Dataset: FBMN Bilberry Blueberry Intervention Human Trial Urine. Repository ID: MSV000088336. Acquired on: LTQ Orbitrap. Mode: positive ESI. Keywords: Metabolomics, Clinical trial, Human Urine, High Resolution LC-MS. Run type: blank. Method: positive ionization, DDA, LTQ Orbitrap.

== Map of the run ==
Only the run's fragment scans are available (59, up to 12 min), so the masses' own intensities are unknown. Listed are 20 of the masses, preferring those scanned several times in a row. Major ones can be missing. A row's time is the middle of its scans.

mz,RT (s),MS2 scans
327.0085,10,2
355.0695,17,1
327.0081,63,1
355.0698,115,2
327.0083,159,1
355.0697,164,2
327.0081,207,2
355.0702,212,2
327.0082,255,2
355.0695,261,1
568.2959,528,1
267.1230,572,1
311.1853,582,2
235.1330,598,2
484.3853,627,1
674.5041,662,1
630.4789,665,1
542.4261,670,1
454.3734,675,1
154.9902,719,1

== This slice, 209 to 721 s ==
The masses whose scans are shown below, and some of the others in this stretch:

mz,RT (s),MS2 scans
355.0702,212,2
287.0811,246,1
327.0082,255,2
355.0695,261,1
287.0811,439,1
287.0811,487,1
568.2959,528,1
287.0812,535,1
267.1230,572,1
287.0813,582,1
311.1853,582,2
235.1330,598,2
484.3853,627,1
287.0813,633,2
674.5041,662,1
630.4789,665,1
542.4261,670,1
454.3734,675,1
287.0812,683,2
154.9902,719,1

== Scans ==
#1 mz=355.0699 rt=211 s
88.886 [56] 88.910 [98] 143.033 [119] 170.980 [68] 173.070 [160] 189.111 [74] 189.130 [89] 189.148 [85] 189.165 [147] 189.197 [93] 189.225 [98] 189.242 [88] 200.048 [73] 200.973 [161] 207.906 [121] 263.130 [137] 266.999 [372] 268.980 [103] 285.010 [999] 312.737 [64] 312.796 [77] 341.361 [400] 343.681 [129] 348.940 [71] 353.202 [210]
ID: Likely siloxane background ion. A better scan would help confirm this. Confidence 0.93.

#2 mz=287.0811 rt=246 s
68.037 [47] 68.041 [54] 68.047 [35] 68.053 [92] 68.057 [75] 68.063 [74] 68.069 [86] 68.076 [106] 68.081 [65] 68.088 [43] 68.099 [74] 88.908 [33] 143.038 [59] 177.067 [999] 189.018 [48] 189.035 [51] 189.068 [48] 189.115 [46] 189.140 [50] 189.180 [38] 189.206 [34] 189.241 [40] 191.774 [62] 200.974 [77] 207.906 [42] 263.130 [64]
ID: Tentative composition C9H21O6P2+. A better scan would help confirm this. Confidence 0.69.
Assigned peaks: m/z 177.067 C7H14O3P+
Chance of each structure for C9H20O6P2 [M+H]+: CCC1(COP(C)(=O)OC)COP(C)(=O)OC1, p=0.36; none of these, p=0.64

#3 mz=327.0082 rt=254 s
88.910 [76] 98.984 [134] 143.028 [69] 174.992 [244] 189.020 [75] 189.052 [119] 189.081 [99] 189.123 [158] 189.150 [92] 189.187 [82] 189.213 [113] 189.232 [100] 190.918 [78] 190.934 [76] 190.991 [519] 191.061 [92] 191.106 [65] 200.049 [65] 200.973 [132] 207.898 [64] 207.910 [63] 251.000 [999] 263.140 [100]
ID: Likely formula C9H18Cl3O4P ([M+H]+, ion C9H19Cl3O4P+).

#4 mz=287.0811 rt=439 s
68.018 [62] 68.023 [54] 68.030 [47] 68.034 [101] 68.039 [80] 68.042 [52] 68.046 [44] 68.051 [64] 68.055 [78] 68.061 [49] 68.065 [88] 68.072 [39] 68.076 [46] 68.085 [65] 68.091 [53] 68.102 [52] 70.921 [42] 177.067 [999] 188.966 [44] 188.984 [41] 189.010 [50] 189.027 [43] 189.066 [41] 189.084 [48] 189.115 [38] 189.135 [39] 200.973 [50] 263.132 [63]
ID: Likely formula C9H20O6P2 ([M+H]+, ion C9H21O6P2+). A better scan would help confirm this. Confidence 0.71.
Assigned peaks: m/z 177.067 C7H14O3P+; m/z 189.066 C8H14O3P+
Chance of each structure for C9H20O6P2 [M+H]+: CCC1(COP(C)(=O)OC)COP(C)(=O)OC1, p=0.27; none of these, p=0.73

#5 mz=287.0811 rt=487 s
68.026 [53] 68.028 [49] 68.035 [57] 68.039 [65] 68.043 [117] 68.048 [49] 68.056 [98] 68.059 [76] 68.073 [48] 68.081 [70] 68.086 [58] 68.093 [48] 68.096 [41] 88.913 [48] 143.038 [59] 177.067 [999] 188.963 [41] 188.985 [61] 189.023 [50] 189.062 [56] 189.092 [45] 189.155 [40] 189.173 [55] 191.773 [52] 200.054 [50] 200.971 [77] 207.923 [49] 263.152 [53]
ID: Tentative composition C9H21O6P2+. A better scan would help confirm this. Confidence 0.70.
Assigned peaks: m/z 177.067 C7H14O3P+; m/z 188.985 C6H7O3P2+; m/z 200.971 C3H7O6P2+ (C6H14 lost)
Chance of each structure for C9H20O6P2 [M+H]+: CCC1(COP(C)(=O)OC)COP(C)(=O)OC1, p=0.34; none of these, p=0.66

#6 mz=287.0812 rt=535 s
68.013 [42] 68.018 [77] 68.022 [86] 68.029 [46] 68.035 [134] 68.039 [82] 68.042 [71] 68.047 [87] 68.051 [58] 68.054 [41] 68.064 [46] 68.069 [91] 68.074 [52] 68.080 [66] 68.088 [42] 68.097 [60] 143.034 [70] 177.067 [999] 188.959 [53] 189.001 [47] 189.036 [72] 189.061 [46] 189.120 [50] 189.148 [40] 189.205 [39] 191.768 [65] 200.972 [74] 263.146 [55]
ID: Tentative composition C9H21O6P2+. A better scan would help confirm this. Confidence 0.73.
Assigned peaks: m/z 177.067 C7H14O3P+; m/z 200.972 C3H7O6P2+ (C6H14 lost)
Chance of each structure for C9H20O6P2 [M+H]+: CCC1(COP(C)(=O)OC)COP(C)(=O)OC1, p=0.24; none of these, p=0.76

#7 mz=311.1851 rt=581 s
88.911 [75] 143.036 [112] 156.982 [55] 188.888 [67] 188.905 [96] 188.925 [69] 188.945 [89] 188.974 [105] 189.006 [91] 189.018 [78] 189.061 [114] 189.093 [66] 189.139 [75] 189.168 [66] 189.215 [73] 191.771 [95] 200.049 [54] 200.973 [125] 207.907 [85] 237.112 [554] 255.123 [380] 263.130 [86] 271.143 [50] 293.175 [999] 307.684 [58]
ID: Tentative composition C17H27O5+. A better scan would help confirm this. Confidence 0.85.
Assigned peaks: m/z 237.112 C13H17O4+ (C4H10O lost); m/z 255.123 C13H19O5+ (C4H8 lost); m/z 293.175 C17H25O4+ (H2O lost)

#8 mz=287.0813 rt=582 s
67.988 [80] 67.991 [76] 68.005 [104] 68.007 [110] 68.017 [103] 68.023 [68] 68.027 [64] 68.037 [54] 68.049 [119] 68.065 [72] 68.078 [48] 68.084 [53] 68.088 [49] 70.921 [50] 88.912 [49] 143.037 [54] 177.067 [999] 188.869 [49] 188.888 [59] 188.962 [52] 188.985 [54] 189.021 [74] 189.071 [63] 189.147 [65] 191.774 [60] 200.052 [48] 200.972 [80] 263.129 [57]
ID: Tentative composition C9H21O6P2+. A better scan would help confirm this. Confidence 0.68.
Assigned peaks: m/z 177.067 C7H14O3P+
Chance of each structure for C9H20O6P2 [M+H]+: CCC1(COP(C)(=O)OC)COP(C)(=O)OC1, p=0.24; none of these, p=0.76

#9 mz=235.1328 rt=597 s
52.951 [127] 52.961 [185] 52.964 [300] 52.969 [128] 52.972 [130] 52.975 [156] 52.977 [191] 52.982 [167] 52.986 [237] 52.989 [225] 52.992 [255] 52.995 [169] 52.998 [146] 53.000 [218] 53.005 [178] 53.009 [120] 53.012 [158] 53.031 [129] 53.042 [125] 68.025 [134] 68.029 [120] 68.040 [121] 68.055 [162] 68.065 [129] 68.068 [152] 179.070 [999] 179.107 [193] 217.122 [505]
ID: The ion is C14H19O3+. Much of the strong signal is not assigned to this ion.

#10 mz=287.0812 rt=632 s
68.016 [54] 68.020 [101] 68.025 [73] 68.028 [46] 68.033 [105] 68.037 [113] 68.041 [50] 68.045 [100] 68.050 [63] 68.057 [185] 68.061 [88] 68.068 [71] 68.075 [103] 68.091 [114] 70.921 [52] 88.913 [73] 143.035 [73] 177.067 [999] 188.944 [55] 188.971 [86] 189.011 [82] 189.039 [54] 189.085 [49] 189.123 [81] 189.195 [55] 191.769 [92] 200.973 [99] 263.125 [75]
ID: Tentative composition C9H21O6P2+. A better scan would help confirm this. Confidence 0.68.
Assigned peaks: m/z 177.067 C7H14O3P+; m/z 188.971 C2H7O6P2+ (C7H14 lost)
Chance of each structure for C9H20O6P2 [M+H]+: CCC1(COP(C)(=O)OC)COP(C)(=O)OC1, p=0.24; none of these, p=0.76

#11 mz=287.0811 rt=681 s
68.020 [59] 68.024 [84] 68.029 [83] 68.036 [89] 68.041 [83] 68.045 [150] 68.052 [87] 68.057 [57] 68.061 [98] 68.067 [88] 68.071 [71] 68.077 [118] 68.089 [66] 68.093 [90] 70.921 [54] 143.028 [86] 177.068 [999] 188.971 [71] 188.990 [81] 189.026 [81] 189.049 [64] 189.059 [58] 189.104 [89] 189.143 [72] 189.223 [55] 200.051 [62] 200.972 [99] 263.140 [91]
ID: [M+H]+ of C9H20O6P2; best candidate, uncertain: CCC1(COP(C)(=O)OC)COP(C)(=O)OC1. A better scan would help confirm this. Confidence 0.52.
Assigned peaks: m/z 177.068 C7H14O3P+; m/z 188.971 C2H7O6P2+ (C7H14 lost)
Chance of each structure for C9H20O6P2 [M+H]+: CCC1(COP(C)(=O)OC)COP(C)(=O)OC1, p=0.52; none of these, p=0.48

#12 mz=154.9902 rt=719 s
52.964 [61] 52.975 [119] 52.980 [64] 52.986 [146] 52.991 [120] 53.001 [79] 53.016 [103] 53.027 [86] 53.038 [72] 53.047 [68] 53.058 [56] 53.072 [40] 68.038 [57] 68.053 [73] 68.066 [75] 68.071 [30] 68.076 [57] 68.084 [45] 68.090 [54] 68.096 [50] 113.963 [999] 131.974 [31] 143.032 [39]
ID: Likely inorganic or metal-containing ion. A better scan would help confirm this. Confidence 0.77.

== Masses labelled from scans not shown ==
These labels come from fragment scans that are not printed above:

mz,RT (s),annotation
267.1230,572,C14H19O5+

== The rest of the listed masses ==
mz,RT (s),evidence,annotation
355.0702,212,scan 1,probably a siloxane background ion
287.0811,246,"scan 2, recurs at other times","tentatively C9H21O6P2+ (perhaps background, or a peak's tail)"
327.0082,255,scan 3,probably C9H18Cl3O4P [M+H]+
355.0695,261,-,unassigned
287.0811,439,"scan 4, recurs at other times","probably C9H20O6P2 [M+H]+ (perhaps background, or a peak's tail)"
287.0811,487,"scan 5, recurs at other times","tentatively C9H21O6P2+ (perhaps background, or a peak's tail)"
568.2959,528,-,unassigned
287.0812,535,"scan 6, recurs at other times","tentatively C9H21O6P2+ (perhaps background, or a peak's tail)"
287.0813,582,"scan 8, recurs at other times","tentatively C9H21O6P2+ (perhaps background, or a peak's tail)"
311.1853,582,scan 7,tentatively C17H27O5+
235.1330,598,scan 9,probably C14H19O3+ (the spectrum may be mixed)
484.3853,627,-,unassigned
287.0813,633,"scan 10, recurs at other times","tentatively C9H21O6P2+ (perhaps background, or a peak's tail)"
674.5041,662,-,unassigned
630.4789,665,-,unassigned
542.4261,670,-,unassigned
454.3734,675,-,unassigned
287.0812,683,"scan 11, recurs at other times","tentatively CCC1(COP(C)(=O)OC)COP(C)(=O)OC1, C9H20O6P2 [M+H]+, usually a lab contaminant (perhaps background, or a peak's tail)"
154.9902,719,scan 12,probably an inorganic or metal-containing ion